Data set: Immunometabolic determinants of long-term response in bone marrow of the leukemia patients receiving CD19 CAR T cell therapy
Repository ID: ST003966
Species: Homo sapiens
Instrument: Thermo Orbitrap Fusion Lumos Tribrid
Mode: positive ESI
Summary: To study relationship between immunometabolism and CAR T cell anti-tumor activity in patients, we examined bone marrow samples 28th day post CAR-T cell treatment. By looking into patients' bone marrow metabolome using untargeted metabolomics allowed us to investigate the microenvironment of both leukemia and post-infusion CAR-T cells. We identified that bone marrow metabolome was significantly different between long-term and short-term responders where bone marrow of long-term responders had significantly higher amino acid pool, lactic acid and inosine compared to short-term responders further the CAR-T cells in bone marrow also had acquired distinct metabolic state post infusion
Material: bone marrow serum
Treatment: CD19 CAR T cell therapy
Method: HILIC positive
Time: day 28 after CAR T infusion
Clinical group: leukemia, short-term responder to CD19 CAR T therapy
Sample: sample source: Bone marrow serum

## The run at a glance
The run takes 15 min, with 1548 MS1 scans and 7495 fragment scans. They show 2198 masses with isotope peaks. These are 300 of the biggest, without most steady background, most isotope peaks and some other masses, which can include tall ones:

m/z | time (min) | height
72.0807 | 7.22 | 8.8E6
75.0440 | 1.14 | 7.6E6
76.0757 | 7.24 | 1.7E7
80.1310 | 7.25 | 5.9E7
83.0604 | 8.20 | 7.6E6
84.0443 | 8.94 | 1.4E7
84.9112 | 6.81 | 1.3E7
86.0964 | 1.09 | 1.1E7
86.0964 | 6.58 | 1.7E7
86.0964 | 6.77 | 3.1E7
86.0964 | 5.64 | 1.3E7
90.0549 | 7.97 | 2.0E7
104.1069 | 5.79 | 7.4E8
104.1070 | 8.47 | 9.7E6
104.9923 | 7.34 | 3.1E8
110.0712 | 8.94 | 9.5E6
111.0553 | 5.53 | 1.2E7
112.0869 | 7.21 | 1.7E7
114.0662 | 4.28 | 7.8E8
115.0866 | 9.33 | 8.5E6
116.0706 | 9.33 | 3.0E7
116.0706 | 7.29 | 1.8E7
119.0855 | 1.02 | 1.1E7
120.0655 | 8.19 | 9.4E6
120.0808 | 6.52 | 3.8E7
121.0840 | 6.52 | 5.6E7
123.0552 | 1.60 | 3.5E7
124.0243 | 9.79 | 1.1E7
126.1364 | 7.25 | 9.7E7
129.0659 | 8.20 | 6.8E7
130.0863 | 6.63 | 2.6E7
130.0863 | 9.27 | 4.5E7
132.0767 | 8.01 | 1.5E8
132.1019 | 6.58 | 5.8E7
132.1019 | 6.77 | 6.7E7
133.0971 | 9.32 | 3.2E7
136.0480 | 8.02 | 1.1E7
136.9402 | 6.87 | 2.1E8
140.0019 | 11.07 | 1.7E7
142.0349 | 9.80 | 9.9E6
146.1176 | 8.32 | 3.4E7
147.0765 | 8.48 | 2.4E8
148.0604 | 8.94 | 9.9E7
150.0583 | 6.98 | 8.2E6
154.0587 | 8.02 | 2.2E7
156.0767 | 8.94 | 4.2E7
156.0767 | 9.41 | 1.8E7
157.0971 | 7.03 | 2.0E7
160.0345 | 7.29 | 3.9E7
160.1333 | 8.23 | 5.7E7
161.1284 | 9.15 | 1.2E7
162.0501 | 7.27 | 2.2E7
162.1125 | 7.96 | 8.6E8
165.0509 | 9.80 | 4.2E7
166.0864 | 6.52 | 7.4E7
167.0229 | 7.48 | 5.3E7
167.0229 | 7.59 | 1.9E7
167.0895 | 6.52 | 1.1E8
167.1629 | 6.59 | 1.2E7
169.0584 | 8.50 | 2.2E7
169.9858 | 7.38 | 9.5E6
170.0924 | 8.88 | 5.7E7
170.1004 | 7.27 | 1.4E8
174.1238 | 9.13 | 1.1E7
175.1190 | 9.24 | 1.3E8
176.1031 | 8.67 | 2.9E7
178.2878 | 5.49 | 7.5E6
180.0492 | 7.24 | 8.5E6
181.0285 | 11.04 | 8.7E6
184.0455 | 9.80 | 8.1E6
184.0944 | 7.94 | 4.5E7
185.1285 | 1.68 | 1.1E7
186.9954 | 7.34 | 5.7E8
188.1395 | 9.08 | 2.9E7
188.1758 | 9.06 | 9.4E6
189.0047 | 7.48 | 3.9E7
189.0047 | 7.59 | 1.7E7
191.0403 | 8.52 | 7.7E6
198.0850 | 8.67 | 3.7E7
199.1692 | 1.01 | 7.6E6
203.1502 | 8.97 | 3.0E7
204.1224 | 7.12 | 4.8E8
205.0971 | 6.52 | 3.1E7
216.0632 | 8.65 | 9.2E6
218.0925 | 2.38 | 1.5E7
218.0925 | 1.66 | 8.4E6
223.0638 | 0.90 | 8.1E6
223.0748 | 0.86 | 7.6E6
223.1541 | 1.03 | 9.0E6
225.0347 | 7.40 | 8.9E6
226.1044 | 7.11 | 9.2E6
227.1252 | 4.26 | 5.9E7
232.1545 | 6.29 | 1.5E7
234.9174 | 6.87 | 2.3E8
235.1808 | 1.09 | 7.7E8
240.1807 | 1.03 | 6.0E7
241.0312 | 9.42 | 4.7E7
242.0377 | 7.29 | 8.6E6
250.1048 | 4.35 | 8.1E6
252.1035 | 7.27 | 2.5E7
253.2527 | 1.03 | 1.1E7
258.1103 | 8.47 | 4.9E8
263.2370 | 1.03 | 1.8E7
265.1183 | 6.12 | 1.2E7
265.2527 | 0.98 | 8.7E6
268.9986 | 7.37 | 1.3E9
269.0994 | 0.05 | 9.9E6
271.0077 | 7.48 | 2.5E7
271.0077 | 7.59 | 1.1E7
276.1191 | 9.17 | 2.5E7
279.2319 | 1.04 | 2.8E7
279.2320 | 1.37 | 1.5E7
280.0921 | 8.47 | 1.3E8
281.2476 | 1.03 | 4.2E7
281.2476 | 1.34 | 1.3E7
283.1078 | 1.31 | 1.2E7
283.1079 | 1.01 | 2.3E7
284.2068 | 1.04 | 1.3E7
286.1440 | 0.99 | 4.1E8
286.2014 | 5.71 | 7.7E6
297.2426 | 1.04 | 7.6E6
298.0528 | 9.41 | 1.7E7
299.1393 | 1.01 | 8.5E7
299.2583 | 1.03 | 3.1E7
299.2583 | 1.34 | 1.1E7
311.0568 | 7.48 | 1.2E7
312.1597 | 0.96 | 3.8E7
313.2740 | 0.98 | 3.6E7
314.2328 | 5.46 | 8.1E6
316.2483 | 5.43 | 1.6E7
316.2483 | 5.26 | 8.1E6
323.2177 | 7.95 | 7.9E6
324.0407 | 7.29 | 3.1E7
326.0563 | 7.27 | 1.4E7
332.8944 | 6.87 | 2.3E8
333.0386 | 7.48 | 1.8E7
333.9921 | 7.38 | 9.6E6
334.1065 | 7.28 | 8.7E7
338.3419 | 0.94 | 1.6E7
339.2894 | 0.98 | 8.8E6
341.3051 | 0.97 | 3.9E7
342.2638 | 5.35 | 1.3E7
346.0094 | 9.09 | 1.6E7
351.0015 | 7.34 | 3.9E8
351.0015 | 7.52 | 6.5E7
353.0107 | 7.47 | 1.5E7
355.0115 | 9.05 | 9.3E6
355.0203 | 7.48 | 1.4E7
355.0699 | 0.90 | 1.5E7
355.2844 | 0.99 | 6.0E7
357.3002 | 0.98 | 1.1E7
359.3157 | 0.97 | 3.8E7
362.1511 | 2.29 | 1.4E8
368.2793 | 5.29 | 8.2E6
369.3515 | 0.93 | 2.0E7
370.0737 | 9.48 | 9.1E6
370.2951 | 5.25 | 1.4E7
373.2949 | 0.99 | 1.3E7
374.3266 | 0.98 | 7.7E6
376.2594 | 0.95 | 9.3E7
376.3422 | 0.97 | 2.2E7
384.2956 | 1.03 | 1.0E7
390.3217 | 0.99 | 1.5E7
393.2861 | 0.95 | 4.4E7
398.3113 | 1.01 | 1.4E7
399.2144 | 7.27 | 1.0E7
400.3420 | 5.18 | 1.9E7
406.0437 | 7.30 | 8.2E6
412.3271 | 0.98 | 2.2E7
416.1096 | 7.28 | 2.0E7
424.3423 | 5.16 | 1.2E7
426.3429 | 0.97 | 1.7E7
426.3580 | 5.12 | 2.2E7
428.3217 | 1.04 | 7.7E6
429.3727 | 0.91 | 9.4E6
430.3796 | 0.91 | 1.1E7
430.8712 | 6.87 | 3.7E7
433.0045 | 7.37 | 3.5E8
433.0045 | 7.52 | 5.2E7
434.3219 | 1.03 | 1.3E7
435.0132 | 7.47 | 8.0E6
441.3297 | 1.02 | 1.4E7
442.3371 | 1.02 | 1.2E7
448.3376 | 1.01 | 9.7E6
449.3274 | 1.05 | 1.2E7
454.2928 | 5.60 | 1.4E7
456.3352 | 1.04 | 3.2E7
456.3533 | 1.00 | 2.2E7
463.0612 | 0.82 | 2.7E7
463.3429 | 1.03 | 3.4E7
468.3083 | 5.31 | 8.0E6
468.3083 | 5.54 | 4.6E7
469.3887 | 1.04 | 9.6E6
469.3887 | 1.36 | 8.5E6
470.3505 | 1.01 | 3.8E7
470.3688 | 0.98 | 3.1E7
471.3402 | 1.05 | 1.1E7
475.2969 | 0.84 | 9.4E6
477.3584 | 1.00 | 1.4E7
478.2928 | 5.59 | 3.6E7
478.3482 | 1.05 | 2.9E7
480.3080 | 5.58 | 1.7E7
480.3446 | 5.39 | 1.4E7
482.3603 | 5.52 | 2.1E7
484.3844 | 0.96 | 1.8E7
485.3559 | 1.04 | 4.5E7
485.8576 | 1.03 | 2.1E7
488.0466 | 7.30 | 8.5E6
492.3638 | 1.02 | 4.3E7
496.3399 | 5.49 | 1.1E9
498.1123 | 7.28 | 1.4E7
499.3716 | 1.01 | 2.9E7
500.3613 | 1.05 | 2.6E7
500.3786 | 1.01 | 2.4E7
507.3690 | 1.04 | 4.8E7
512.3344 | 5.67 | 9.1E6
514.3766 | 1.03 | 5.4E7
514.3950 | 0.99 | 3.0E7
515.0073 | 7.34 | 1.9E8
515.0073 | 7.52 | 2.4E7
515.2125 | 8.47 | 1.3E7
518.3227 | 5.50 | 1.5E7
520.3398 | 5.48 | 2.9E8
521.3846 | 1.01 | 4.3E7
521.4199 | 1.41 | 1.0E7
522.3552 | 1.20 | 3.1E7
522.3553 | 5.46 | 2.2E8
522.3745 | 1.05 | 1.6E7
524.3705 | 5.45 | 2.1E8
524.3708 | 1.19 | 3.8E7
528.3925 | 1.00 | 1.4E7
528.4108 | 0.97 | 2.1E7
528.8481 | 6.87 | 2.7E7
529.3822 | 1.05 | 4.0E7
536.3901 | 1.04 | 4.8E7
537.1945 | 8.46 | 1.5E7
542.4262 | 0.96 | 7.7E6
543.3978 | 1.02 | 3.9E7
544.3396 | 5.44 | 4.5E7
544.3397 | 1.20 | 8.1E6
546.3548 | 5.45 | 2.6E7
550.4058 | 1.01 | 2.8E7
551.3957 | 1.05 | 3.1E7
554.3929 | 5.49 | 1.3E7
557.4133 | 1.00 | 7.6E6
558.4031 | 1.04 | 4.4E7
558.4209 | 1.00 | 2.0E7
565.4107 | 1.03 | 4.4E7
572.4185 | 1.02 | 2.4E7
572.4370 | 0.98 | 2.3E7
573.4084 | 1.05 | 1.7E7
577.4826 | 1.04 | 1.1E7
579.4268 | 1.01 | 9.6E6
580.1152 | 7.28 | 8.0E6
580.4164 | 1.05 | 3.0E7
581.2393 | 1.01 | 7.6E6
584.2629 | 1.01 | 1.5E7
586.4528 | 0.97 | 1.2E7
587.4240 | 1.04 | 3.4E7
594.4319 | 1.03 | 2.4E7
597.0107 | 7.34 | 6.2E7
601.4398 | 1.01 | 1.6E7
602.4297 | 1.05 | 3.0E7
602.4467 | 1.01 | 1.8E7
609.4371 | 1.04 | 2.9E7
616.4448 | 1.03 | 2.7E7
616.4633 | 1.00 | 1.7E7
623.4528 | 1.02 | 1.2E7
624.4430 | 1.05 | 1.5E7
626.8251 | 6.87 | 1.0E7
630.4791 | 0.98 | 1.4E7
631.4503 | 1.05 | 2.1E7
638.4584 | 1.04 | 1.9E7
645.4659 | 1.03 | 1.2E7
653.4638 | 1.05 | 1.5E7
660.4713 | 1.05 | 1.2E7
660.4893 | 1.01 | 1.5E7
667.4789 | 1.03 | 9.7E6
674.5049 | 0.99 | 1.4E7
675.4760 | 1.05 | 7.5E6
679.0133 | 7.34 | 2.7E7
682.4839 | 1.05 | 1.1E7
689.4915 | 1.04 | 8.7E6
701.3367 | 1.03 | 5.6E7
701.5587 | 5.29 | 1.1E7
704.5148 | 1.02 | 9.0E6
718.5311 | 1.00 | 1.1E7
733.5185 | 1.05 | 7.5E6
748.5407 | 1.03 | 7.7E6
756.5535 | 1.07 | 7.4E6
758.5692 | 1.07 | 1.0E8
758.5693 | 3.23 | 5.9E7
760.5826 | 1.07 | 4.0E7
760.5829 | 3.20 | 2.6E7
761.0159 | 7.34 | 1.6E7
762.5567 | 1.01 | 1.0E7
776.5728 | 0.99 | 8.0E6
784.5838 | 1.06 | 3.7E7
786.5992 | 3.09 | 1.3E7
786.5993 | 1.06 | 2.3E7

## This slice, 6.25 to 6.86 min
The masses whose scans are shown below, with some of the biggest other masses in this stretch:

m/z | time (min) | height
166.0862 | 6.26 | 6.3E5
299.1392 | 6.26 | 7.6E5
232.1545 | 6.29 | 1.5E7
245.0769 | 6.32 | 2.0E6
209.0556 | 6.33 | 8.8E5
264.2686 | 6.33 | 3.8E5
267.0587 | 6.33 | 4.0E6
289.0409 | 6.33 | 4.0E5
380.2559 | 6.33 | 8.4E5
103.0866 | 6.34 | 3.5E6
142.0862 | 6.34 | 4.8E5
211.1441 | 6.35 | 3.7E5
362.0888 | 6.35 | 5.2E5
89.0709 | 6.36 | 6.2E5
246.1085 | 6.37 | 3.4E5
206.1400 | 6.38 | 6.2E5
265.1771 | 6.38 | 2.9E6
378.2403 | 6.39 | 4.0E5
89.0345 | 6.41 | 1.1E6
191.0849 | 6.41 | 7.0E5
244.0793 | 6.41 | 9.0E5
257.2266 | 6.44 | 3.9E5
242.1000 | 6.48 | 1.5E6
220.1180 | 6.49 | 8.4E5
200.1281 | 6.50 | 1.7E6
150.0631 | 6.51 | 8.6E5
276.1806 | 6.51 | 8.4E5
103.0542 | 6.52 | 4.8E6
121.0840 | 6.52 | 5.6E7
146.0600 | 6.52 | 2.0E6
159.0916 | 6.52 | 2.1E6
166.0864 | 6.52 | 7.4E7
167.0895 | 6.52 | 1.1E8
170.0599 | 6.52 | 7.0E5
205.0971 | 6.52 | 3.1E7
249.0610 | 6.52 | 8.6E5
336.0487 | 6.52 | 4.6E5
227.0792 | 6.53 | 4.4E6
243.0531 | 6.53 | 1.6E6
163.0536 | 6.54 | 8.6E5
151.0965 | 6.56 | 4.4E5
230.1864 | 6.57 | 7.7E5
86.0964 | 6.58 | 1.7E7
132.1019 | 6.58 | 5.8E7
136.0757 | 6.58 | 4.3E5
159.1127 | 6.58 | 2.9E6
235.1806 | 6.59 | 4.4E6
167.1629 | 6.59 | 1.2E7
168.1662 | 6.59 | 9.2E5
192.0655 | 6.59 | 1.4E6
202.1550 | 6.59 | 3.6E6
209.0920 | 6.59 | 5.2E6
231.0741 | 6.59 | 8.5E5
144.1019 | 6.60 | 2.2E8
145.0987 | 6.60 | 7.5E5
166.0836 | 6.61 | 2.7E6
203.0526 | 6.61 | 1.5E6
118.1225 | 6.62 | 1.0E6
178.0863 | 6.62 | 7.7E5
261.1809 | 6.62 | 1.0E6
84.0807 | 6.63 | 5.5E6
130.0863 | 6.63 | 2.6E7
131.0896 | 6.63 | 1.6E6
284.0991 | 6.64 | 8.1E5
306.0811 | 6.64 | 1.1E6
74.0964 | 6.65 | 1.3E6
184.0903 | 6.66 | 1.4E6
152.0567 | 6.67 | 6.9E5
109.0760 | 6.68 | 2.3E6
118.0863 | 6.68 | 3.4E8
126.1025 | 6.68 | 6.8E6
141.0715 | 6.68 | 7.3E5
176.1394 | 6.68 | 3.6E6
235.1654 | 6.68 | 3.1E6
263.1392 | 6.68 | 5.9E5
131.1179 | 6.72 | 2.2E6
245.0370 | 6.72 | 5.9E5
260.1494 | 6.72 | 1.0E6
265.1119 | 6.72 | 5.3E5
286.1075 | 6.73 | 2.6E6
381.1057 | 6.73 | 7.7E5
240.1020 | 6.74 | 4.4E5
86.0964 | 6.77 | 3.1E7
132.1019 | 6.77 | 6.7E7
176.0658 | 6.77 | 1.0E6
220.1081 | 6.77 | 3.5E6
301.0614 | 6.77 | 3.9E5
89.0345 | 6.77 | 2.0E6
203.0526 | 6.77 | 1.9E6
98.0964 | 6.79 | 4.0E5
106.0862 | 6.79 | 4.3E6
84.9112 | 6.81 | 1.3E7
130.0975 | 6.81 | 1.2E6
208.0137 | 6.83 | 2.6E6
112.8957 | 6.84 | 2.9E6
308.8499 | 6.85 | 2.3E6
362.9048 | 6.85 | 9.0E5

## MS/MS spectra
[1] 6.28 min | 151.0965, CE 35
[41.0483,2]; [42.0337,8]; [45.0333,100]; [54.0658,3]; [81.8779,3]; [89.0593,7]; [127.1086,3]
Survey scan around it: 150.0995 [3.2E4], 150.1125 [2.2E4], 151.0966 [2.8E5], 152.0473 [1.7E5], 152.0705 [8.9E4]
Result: [M+H]+ of C6H14O4, probably Triethylene glycol, OCCOCCOCCO.
Chance of each structure for C6H14O4 [M+H]+: 0.77 Triethylene glycol, OCCOCCOCCO; 0.23 something else
Peak formulas, by exact mass: 89.0593 C4H9O2+ (piece *CCOCCO); 45.0333 C2H5O+ (loss of C4H10O3)

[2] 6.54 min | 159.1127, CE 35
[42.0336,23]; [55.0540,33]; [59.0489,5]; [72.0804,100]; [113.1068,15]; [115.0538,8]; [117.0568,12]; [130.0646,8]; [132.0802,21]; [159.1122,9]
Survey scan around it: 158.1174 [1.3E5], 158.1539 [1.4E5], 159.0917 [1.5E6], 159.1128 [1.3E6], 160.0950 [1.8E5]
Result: Likely formula C7H14N2O2 ([M+H]+, ion C7H15N2O2+).
Chance of each structure for C7H14N2O2 [M+H]+: 0.20 CC(N)=NC(C(=O)O)C(C)C (in silico); 0.80 something else
Peak formulas, by exact mass: 159.1122 C7H15N2O2+ (precursor); 113.1068 C6H13N2+ (loss of CH2O2); 72.0804 C4H10N+ (loss of C3H5NO2); 59.0489 C3H7O+ (loss of C4H8N2O); 55.0540 C4H7+ (loss of C3H8N2O2); 42.0336 C2H4N+ (loss of C5H11NO2)

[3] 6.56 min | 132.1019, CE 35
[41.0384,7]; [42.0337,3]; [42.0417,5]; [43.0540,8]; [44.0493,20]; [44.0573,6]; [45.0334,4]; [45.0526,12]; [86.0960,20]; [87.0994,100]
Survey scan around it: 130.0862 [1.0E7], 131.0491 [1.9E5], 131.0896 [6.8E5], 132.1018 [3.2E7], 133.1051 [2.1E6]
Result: The ion is C6H14NO2+. Some main peaks are unassigned, so the spectrum may be mixed.

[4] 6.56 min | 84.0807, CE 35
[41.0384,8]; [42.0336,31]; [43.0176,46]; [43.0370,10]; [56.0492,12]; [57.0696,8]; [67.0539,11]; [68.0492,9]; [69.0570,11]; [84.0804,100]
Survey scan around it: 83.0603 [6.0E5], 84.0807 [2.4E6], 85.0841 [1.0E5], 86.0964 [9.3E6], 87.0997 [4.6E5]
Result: Ion formula probably C5H10N+.
Peak formulas, by exact mass: 84.0804 C5H10N+ (precursor); 68.0492 C4H6N+ (loss of CH4); 67.0539 C5H7+ (loss of NH3); 57.0696 C4H9+ (loss of HCN); 56.0492 C3H6N+ (loss of C2H4); 42.0336 C2H4N+ (loss of C3H6); 41.0384 C3H5+ (loss of C2H5N)

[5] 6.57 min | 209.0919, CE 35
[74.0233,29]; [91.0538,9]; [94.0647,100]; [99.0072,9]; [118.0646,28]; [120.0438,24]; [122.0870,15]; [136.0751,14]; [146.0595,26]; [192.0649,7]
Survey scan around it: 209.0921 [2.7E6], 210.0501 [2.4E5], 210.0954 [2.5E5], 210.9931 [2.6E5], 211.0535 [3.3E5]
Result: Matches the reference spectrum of Kynurenine. Formula C10H12N2O3, ion [M+H]+, structure Nc1ccccc1C(=O)CC(N)C(=O)O.
Peak formulas, by exact mass: 192.0649 C10H10NO3+ (loss of NH3); 146.0595 C9H8NO+ (loss of CH5NO2); 136.0751 C8H10NO+ (piece *CC(=O)c1ccccc1N); 120.0438 C7H6NO+ (piece *C(=O)c1ccccc1N); 118.0646 C8H8N+ (loss of C2H5NO3); 99.0072 C4H3O3+ (loss of C6H10N2); 94.0647 C6H8N+ (piece *c1ccccc1N); 91.0538 C7H7+ (loss of C3H6N2O3); 74.0233 C2H4NO2+ (loss of C8H9NO)

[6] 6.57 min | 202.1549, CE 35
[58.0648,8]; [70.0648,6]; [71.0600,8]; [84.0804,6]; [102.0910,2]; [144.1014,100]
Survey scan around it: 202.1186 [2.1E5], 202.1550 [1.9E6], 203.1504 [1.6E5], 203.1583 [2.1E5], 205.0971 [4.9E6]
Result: Likely formula C9H19N3O2 ([M+H]+, ion C9H20N3O2+).
Peak formulas, by exact mass: 144.1014 C7H14NO2+ (loss of C2H6N2); 84.0804 C5H10N+ (loss of C4H10N2O2); 71.0600 C3H7N2+ (loss of C6H13NO2); 70.0648 C4H8N+ (loss of C5H12N2O2); 58.0648 C3H8N+ (loss of C6H12N2O2)

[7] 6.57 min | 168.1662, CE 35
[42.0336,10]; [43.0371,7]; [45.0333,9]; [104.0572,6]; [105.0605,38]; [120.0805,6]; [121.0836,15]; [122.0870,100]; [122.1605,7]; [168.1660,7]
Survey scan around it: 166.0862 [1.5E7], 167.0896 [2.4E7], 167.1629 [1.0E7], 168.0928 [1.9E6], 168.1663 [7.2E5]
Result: Formula: undetermined. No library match. The spectrum may be mixed.

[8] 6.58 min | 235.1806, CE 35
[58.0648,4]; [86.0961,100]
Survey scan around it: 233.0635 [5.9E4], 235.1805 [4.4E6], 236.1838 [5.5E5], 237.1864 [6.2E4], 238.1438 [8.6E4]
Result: Likely formula C14H22N2O ([M+H]+, ion C14H23N2O+).
Peak formulas, by exact mass: 86.0961 C5H12N+ (loss of C9H11NO)

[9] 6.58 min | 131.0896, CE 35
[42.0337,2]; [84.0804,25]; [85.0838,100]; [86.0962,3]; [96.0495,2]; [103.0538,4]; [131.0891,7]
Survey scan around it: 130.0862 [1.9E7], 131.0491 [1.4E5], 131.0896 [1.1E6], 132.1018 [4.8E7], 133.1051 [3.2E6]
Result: The ion is C6H12NO2+. What was isolated is the M+1 isotope of that ion.

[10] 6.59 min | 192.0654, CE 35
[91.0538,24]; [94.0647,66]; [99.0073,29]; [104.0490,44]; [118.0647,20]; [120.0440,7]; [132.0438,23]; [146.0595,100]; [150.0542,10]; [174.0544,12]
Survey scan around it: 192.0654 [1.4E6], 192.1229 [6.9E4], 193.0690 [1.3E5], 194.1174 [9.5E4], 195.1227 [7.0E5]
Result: Appears at about the same time as scan 5, and together they fit one molecule, C10H12N2O3, as [M+H]+ there and [M+H-NH3]+ here. The ion is then C10H10NO3+.
Peak formulas, by exact mass: 174.0544 C10H8NO2+ (loss of H2O); 150.0542 C8H8NO2+ (loss of C2H2O); 146.0595 C9H8NO+ (loss of CH2O2); 132.0438 C8H6NO+ (loss of C2H4O2); 120.0440 C7H6NO+ (loss of C3H4O2); 118.0647 C8H8N+ (loss of C2H2O3); 104.0490 C7H6N+ (loss of C3H4O3); 99.0073 C4H3O3+ (loss of C6H7N); 94.0647 C6H8N+ (loss of C4H2O3); 91.0538 C7H7+ (loss of C3H3NO3)

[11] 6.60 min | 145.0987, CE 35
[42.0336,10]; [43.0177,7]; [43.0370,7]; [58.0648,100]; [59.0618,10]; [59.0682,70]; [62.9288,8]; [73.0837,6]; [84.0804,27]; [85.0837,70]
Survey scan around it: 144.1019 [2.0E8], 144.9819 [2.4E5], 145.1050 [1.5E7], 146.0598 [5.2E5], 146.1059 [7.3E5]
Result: Fragments with one fitting formula: 84.0804 C5H10N+, 58.0648 C3H8N+, 43.0177 C2H3O+, 42.0336 C2H4N+. Possible markers: 84.0804 (lysine or pipecolate immonium). Formula: undetermined. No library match. The spectrum may be mixed.

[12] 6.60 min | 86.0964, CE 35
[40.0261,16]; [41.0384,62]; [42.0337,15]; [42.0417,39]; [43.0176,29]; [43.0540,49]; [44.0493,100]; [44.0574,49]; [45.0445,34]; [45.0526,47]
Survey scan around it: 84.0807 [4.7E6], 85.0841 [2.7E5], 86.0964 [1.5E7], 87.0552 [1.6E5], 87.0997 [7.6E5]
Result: Elutes with scan 3, whose fragments include this mass, so it may be a piece broken off in the ion source. From this scan alone: The ion is C5H12N+. Possibly formed in the source. Some main peaks are unassigned, so the spectrum may be mixed.

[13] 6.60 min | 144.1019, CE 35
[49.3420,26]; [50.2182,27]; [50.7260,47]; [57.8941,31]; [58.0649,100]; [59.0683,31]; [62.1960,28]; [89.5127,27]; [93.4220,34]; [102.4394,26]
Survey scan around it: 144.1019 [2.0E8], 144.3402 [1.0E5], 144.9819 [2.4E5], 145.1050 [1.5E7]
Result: The ion is C7H14NO2+. Some main peaks are unassigned, so the spectrum may be mixed.

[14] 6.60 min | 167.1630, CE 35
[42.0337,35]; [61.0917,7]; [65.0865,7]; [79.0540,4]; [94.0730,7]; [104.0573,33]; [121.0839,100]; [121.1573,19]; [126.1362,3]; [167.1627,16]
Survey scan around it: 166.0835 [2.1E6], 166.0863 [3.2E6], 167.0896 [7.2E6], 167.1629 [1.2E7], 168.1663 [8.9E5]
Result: Mass differences fit CH2O2 to 121.1573. Formula: undetermined. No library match.

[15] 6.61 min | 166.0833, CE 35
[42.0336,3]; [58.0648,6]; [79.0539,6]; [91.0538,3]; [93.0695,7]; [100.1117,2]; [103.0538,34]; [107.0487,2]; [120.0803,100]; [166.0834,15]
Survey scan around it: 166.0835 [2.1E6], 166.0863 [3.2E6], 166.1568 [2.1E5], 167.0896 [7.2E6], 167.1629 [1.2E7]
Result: Fragments with one fitting formula: 58.0648 C3H8N+. Formula: undetermined. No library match.

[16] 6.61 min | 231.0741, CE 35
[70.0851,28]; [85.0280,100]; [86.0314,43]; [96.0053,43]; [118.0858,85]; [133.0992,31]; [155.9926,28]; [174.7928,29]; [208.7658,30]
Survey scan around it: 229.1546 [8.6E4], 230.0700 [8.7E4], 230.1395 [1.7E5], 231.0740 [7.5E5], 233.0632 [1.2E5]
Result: Comes out with scan 5, and together they fit one molecule, C10H12N2O3, as [M+H]+ there and [M+Na]+ here. So this ion is probably C10H12N2NaO3+.

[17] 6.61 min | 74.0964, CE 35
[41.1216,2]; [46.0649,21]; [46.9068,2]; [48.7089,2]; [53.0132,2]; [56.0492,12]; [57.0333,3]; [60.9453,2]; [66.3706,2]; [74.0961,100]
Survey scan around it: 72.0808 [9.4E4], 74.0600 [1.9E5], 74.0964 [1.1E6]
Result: The ion is C4H12N+.
Peak formulas, by exact mass: 74.0961 C4H12N+ (precursor); 46.0649 C2H8N+ (loss of C2H4)

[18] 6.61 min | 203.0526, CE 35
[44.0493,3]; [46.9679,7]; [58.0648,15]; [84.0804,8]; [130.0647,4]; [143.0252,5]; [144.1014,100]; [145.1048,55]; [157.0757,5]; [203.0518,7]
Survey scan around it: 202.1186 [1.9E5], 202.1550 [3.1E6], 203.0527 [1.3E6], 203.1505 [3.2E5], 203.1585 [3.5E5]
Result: Fragments with one fitting formula: 157.0757 C10H9N2+. Formula: undetermined. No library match.

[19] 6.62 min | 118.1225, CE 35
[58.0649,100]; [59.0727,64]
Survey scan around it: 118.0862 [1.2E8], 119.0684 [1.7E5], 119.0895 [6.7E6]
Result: Likely formula C6H15NO ([M+H]+, ion C6H16NO+). The spectrum may be mixed.
Chance of each structure for C6H16NO [M]+: 0.12 2-methylcholine, CC(O)C[N+](C)(C)C; 0.04 3-hydroxypropyl(trimethyl)azanium, C[N+](C)(C)CCCO; 0.84 something else
Peak formulas, by exact mass: 58.0649 C3H8N+ (loss of C3H8O)

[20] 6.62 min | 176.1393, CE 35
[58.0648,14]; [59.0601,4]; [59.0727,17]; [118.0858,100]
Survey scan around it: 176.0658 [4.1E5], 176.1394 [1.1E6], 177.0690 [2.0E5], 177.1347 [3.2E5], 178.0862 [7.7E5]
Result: Ion formula probably C7H18N3O2+.
Peak formulas, by exact mass: 118.0858 C5H12NO2+ (loss of C2H6N2); 59.0601 C2H7N2+ (loss of C5H11NO2); 58.0648 C3H8N+ (loss of C4H10N2O2)

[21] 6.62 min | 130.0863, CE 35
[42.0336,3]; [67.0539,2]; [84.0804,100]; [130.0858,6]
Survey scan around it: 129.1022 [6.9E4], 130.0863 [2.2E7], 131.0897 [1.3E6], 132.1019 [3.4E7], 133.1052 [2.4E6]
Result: Likely formula C6H11NO2 ([M+H]+, ion C6H12NO2+). Class: Carboxylic acids and derivatives.
Chance of each structure for C6H11NO2 [M+H]+: 0.18 Pipecolic acid, O=C(O)C1CCCCN1; 0.04 cycloleucine, NC1(C(=O)O)CCCC1; 0.04 N-Methyl-L-proline, CN1CCCC1C(=O)O; 0.74 something else
Peak formulas, by exact mass: 130.0858 C6H12NO2+ (precursor); 84.0804 C5H10N+ (loss of CH2O2)

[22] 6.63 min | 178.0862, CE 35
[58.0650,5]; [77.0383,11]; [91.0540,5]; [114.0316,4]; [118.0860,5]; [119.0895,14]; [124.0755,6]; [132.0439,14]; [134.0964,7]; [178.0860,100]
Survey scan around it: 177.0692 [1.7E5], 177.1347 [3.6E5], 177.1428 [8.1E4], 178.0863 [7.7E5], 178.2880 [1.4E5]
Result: Ion formula probably C10H12NO2+.
Peak formulas, by exact mass: 178.0860 C10H12NO2+ (precursor); 134.0964 C9H12N+ (loss of CO2); 132.0439 C8H6NO+ (loss of C2H6O); 124.0755 C7H10NO+ (loss of C3H2O); 91.0540 C7H7+ (loss of C3H5NO2); 77.0383 C6H5+ (loss of C4H7NO2); 58.0650 C3H8N+ (loss of C7H4O2)

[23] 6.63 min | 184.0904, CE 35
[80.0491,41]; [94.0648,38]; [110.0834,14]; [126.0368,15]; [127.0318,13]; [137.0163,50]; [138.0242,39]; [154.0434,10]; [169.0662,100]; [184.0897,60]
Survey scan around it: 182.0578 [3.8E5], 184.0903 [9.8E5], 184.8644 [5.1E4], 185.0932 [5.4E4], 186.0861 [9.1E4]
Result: Likely formula C8H13N3S ([M+H]+, ion C8H14N3S+).
Peak formulas, by exact mass: 184.0897 C8H14N3S+ (precursor); 169.0662 C7H11N3S+•; 154.0434 C6H8N3S+ (loss of C2H6); 138.0242 C6H6N2S+•; 127.0318 C5H7N2S+ (loss of C3H7N); 126.0368 C6H8NS+ (loss of C2H6N2); 94.0648 C6H8N+ (loss of C2H6N2S); 80.0491 C5H6N+ (loss of C3H8N2S)

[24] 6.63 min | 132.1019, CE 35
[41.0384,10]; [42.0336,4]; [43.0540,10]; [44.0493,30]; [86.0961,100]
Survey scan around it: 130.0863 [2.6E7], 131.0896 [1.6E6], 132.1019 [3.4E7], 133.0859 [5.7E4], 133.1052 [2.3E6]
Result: [M+H]+ of C6H13NO2; probably Leucine, CC(C)CC(N)C(=O)O or a near isomer. Class: Carboxylic acids and derivatives.
Chance of each structure for C6H13NO2 [M+H]+: 0.41 Leucine, CC(C)CC(N)C(=O)O; 0.59 something else
Peak formulas, by exact mass: 86.0961 C5H12N+ (loss of CH2O2); 44.0493 C2H6N+ (loss of C4H8O2); 43.0540 C3H7+ (loss of C3H7NO2); 41.0384 C3H5+ (loss of C3H9NO2)

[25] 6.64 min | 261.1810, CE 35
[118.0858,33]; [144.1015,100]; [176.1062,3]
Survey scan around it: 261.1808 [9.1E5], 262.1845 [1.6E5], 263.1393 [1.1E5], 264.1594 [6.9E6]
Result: The ion is C12H25N2O4+.
Peak formulas, by exact mass: 144.1015 C7H14NO2+ (loss of C5H11NO2); 118.0858 C5H12NO2+ (loss of C7H13NO2)

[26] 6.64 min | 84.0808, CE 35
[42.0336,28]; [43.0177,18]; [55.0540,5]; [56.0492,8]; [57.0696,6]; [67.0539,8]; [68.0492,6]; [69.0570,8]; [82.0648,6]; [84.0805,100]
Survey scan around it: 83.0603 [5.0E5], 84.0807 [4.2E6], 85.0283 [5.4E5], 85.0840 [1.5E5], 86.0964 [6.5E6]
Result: Elutes with scan 21, whose fragments include this mass, so it may be a piece broken off in the ion source. From this scan alone: Ion formula probably C5H10N+.
Peak formulas, by exact mass: 84.0805 C5H10N+ (precursor); 68.0492 C4H6N+ (loss of CH4); 67.0539 C5H7+ (loss of NH3); 57.0696 C4H9+ (loss of HCN); 56.0492 C3H6N+ (loss of C2H4); 55.0540 C4H7+ (loss of CH3N); 42.0336 C2H4N+ (loss of C3H6)

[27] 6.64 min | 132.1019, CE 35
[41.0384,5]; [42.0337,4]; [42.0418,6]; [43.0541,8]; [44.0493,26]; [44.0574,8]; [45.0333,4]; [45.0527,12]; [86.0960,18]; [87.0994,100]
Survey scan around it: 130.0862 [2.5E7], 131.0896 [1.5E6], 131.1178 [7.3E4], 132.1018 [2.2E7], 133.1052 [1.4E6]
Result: The ion is C6H14NO2+. Some main peaks are unassigned, so the spectrum may be mixed.

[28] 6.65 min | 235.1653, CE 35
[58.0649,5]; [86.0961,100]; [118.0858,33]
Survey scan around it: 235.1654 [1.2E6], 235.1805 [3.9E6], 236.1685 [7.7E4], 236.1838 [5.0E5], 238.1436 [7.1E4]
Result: The ion is C10H23N2O4+. Class: Carboxylic acids and derivatives.
Chance of each structure for C5H11NO2 [2M+H]+: 0.07 VALINE, CC(C)C(N)C(=O)O; 0.04 Norvaline, CCCC(N)C(=O)O; 0.89 something else
Peak formulas, by exact mass: 118.0858 C5H12NO2+ (loss of C5H11NO2); 86.0961 C5H12N+ (loss of C5H11NO4); 58.0649 C3H8N+ (loss of C7H15NO4)

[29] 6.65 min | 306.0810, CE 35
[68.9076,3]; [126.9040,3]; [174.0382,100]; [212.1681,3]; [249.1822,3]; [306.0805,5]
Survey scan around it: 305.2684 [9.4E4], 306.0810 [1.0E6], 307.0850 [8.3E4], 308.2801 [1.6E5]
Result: Ion formula probably C10H13N5NaO5+.
Chance of each structure for C10H13N5O5 [M+Na]+: 0.44 Guanosine, Nc1nc2c(ncn2C2OC(CO)C(O)C2O)c(=O)[nH]1; 0.56 something else
Peak formulas, by exact mass: 306.0805 C10H13N5NaO5+ (precursor); 174.0382 C5H5N5NaO+ (loss of C5H8O4)

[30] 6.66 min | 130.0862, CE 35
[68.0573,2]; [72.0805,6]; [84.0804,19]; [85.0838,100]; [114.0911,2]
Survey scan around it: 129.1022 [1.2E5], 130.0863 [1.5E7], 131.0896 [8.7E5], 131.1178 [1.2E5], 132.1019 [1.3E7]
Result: Likely formula C6H11NO2 ([M+H]+, ion C6H12NO2+). Some main peaks are unassigned, so the spectrum may be mixed.

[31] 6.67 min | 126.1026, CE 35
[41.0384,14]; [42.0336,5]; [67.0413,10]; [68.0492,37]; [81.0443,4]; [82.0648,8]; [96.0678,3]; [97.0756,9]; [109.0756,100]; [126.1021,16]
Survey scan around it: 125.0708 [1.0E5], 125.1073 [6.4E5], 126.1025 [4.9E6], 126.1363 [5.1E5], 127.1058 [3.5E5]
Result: Likely formula C6H11N3 ([M+H]+, ion C6H12N3+). Class: Organonitrogen compounds.
Peak formulas, by exact mass: 126.1021 C6H12N3+ (precursor); 109.0756 C6H9N2+ (loss of NH3); 97.0756 C5H9N2+ (loss of CH3N); 82.0648 C5H8N+ (loss of CH4N2); 68.0492 C4H6N+ (loss of C2H6N2); 42.0336 C2H4N+ (loss of C4H8N2); 41.0384 C3H5+ (loss of C3H7N3)

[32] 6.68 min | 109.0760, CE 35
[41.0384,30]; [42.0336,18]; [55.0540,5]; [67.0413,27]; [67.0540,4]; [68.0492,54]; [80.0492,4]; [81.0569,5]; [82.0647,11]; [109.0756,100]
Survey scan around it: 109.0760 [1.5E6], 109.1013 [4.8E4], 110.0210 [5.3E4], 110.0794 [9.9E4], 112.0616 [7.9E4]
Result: Appears at about the same time as scan 31, and the two masses fit one molecule, C6H11N3, as [M+H]+ there and [M+H-NH3]+ here. The ion is then C6H9N2+.
Peak formulas, by exact mass: 109.0756 C6H9N2+ (precursor); 82.0647 C5H8N+ (loss of HCN); 80.0492 C5H6N+ (loss of CH3N); 68.0492 C4H6N+ (loss of C2H3N); 67.0540 C5H7+ (loss of CH2N2); 55.0540 C4H7+ (loss of C2H2N2); 42.0336 C2H4N+ (loss of C4H5N); 41.0384 C3H5+ (loss of C3H4N2)

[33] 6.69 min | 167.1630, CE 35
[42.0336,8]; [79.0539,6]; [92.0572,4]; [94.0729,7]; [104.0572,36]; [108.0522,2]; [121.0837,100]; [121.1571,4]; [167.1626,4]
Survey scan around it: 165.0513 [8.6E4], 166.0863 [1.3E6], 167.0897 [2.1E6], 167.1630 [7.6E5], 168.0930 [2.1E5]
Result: Formula: undetermined. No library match. The spectrum may be mixed.

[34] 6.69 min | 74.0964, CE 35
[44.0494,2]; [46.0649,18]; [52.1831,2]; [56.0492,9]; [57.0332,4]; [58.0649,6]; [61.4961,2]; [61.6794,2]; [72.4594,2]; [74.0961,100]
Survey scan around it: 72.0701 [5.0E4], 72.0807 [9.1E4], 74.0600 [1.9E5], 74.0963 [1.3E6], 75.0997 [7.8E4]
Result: The ion is C4H12N+.

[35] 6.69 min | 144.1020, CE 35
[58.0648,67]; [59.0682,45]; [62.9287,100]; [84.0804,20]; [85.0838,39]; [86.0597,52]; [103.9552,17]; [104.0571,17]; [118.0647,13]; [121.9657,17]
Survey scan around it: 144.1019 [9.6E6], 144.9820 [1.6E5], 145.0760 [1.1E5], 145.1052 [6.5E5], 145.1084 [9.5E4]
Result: Ion formula probably C7H14NO2+. Some main peaks are unassigned, so the spectrum may be mixed.

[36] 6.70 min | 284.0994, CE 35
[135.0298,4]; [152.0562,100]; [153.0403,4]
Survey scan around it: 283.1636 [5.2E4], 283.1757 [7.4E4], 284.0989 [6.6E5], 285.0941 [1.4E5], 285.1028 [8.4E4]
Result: Likely formula C10H13N5O5 ([M+H]+, ion C10H14N5O5+). Class: Purine nucleosides.
Chance of each structure for C10H13N5O5 [M+H]+: 0.22 Guanosine, Nc1nc2c(ncn2C2OC(CO)C(O)C2O)c(=O)[nH]1; 0.78 something else
Peak formulas, by exact mass: 152.0562 C5H6N5O+ (loss of C5H8O4); 135.0298 C5H3N4O+ (loss of C5H11NO4)

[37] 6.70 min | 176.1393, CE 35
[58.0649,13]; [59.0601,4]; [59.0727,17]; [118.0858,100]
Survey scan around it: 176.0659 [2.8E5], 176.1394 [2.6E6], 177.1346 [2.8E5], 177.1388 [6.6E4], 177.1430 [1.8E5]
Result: Ion formula probably C7H18N3O2+.
Peak formulas, by exact mass: 118.0858 C5H12NO2+ (loss of C2H6N2); 59.0601 C2H7N2+ (loss of C5H11NO2); 58.0649 C3H8N+ (loss of C4H10N2O2)

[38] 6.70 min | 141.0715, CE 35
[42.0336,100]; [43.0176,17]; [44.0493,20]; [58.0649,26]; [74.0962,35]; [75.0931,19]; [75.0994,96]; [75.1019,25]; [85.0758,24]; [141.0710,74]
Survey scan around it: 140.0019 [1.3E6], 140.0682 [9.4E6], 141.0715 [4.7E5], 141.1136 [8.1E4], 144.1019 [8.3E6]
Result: Formula: undetermined. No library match.

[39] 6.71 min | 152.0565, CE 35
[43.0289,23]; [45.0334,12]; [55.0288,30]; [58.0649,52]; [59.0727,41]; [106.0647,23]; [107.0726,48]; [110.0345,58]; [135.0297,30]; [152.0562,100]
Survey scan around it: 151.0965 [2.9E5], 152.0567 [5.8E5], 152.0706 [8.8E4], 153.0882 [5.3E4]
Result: Comes out with scan 36, which has this ion among its fragments, so it may be a piece formed before the scan. From this scan alone: The ion is C5H6N5O+.

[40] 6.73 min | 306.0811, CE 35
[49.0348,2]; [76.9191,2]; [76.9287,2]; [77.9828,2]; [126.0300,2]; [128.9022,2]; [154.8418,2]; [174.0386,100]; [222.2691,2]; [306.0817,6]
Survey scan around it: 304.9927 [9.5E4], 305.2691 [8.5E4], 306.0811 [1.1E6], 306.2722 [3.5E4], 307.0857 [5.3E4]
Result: Appears at about the same time as scan 36, and the two masses fit one molecule, C10H13N5O5, as [M+H]+ there and [M+Na]+ here. The ion is then C10H13N5NaO5+.

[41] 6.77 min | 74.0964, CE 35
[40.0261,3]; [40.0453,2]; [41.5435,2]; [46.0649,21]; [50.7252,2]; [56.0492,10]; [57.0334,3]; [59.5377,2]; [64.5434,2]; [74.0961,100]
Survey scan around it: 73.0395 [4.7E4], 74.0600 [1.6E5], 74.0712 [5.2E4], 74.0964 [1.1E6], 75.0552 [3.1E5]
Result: The ion is C4H12N+. A better scan would help confirm this.

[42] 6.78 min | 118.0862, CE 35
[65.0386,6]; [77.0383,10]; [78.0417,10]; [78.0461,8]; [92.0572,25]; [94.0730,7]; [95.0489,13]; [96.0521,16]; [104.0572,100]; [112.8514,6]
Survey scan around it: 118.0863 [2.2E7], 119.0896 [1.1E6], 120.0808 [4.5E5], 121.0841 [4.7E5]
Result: The ion is C5H12NO2+. A better scan would help confirm this. Some main peaks are unassigned, so the spectrum may be mixed.

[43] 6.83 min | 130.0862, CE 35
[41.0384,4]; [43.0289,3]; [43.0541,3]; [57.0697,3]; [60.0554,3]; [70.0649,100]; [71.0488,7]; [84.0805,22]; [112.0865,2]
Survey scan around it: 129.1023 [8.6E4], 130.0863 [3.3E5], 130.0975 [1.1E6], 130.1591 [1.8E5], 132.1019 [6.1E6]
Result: Likely formula C6H11NO2 ([M+H]+, ion C6H12NO2+). The spectrum may be mixed.
Peak formulas, by exact mass: 84.0805 C5H10N+ (loss of CH2O2); 71.0488 C4H7O+ (loss of C2H5NO); 70.0649 C4H8N+ (loss of C2H4O2); 41.0384 C3H5+ (loss of C3H7NO2)

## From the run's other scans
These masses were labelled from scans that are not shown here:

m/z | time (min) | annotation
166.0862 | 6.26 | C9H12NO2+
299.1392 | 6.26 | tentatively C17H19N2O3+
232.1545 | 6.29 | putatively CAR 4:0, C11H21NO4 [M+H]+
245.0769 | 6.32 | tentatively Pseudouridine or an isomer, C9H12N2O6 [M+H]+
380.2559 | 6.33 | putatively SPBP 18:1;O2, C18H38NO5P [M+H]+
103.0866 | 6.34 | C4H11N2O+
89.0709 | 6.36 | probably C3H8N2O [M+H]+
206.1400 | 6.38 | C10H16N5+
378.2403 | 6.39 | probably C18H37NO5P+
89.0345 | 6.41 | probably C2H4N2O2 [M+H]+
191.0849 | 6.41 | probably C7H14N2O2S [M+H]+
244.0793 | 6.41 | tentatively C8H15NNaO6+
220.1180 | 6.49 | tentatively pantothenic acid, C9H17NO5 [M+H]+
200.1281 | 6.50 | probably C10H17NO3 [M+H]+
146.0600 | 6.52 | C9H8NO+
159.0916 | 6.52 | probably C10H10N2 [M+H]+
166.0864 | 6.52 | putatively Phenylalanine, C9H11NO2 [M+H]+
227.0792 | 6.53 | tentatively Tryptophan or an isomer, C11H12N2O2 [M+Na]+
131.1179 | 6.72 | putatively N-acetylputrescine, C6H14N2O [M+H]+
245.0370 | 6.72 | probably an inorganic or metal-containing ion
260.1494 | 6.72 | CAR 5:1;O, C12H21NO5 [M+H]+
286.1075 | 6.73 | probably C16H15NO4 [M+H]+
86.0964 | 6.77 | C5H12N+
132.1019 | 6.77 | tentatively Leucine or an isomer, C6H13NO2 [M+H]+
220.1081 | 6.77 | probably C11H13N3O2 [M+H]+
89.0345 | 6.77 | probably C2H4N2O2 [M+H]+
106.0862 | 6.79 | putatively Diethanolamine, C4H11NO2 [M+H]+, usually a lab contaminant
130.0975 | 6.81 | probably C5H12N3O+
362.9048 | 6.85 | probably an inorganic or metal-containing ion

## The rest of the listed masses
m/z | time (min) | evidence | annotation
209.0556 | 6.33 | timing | probably [M+H-2H2O]+ of the molecule that gives 245.0769 (tentatively Pseudouridine or an isomer)
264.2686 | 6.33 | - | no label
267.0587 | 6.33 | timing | probably [M+Na]+ of the molecule that gives 245.0769 (tentatively Pseudouridine or an isomer)
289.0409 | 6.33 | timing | probably [M+2Na-H]+ of the molecule that gives 245.0769 (tentatively Pseudouridine or an isomer)
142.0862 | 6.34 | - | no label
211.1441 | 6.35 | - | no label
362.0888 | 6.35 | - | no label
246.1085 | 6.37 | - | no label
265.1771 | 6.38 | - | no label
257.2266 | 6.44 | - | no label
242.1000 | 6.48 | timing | probably [M+Na]+ of the molecule that gives 220.1180 (tentatively pantothenic acid)
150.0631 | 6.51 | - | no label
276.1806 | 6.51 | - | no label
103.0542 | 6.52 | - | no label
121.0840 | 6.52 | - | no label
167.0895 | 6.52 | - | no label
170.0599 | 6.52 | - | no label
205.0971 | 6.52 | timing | probably [M+H]+ of the molecule that gives 227.0792 (tentatively Tryptophan or an isomer)
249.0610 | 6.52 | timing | probably [M+2Na-H]+ of the molecule that gives 227.0792 (tentatively Tryptophan or an isomer)
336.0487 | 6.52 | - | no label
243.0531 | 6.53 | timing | probably [M+K]+ of the molecule that gives 227.0792 (tentatively Tryptophan or an isomer)
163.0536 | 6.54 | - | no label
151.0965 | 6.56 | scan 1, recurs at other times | likely Triethylene glycol, C6H14O4 [M+H]+, usually a lab contaminant (perhaps background, or a peak's tail)
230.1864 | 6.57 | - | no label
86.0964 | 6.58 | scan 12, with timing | C5H12N+, probably an in-source fragment of the molecule that gives 132.1019 (likely Leucine or an isomer)
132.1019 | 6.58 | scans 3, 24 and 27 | likely Leucine or an isomer, C6H13NO2 [M+H]+
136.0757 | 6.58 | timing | probably an in-source fragment of the molecule that gives 209.0920 (putatively Kynurenine)
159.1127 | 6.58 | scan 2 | probably C7H14N2O2 [M+H]+
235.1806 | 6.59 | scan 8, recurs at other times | probably C14H22N2O [M+H]+ (perhaps background, or a peak's tail)
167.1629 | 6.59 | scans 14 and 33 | no label
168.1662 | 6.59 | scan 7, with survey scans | probably an isotope peak of 167.1629
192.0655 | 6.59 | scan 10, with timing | probably [M+H-NH3]+ of the molecule that gives 209.0920 (putatively Kynurenine)
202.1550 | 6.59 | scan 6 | probably C9H19N3O2 [M+H]+
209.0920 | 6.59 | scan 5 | putatively Kynurenine, C10H12N2O3 [M+H]+
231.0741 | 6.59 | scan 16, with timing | probably [M+Na]+ of the molecule that gives 209.0920 (putatively Kynurenine)
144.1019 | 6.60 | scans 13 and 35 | probably C7H14NO2+ (the spectrum may be mixed)
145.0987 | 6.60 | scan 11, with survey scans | probably an isotope peak of 144.1019
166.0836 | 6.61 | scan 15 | no label
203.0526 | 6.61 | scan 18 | no label
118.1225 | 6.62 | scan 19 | probably C6H15NO [M+H]+ (the spectrum may be mixed)
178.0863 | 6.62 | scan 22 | tentatively C10H12NO2+
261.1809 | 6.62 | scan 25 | C12H25N2O4+
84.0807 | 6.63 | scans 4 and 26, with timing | C5H10N+, probably an in-source fragment of the molecule that gives 130.0863 (C6H11NO2)
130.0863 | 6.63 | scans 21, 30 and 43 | probably C6H11NO2 [M+H]+
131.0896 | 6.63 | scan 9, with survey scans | probably an isotope peak of 130.0863
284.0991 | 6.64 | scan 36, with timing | probably [M+H]+ of the molecule that gives 306.0811 (C10H13N5O5)
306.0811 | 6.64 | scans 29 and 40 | probably C10H13N5O5 [M+Na]+
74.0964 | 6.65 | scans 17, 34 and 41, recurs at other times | C4H12N+ (perhaps background, or a peak's tail)
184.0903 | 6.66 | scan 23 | probably C8H13N3S [M+H]+
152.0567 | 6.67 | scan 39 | probably C5H6N5O+
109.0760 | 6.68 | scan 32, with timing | probably [M+H-NH3]+ of the molecule that gives 126.1025 (C6H11N3)
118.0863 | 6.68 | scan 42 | probably C5H12NO2+ (the spectrum may be mixed)
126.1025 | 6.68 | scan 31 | probably C6H11N3 [M+H]+
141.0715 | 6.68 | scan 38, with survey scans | probably an isotope peak of 140.0682
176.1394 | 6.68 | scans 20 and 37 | tentatively C7H18N3O2+
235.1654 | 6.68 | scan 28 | C10H23N2O4+
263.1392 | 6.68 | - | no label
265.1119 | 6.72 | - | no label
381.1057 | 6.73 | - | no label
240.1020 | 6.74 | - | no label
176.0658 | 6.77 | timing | probably [M+2Na-H]+ of the molecule that gives 132.1019 (tentatively Leucine or an isomer)
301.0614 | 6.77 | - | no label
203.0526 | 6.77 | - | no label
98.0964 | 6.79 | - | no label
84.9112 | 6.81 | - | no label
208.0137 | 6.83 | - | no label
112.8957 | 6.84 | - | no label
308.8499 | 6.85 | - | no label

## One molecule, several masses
- At 6.32 min, 4 masses probably come from one molecule, tentatively Pseudouridine or an isomer (C9H12N2O6): 245.0769 [M+H]+, 267.0587 [M+Na]+, 209.0556 [M+H-2H2O]+ and 289.0409 [M+2Na-H]+.
- At 6.49 min, 2 masses probably come from one molecule, tentatively pantothenic acid (C9H17NO5): 220.1180 [M+H]+ and 242.1000 [M+Na]+.
- At 6.53 min, 4 masses probably come from one molecule, tentatively Tryptophan or an isomer (C11H12N2O2): 227.0792 [M+Na]+, 205.0971 [M+H]+, 243.0531 [M+K]+ and 249.0610 [M+2Na-H]+.
- At 6.58 min, 2 masses probably come from one molecule, likely Leucine or an isomer (C6H13NO2): 132.1019 [M+H]+ and 86.0964 fragment.
- At 6.59 min, 4 masses probably come from one molecule, putatively Kynurenine (C10H12N2O3): 209.0920 [M+H]+, 231.0741 [M+Na]+, 192.0655 [M+H-NH3]+ and 136.0757 fragment.
- At 6.63 min, 2 masses probably come from one molecule, C6H11NO2: 130.0863 [M+H]+ and 84.0807 fragment.
- At 6.64 min, 2 masses probably come from one molecule, C10H13N5O5: 306.0811 [M+Na]+ and 284.0991 [M+H]+.
- At 6.68 min, 2 masses probably come from one molecule, C6H11N3: 126.1025 [M+H]+ and 109.0760 [M+H-NH3]+.
- At 6.77 min, 2 masses probably come from one molecule, tentatively Leucine or an isomer (C6H13NO2): 132.1019 [M+H]+ and 176.0658 [M+2Na-H]+.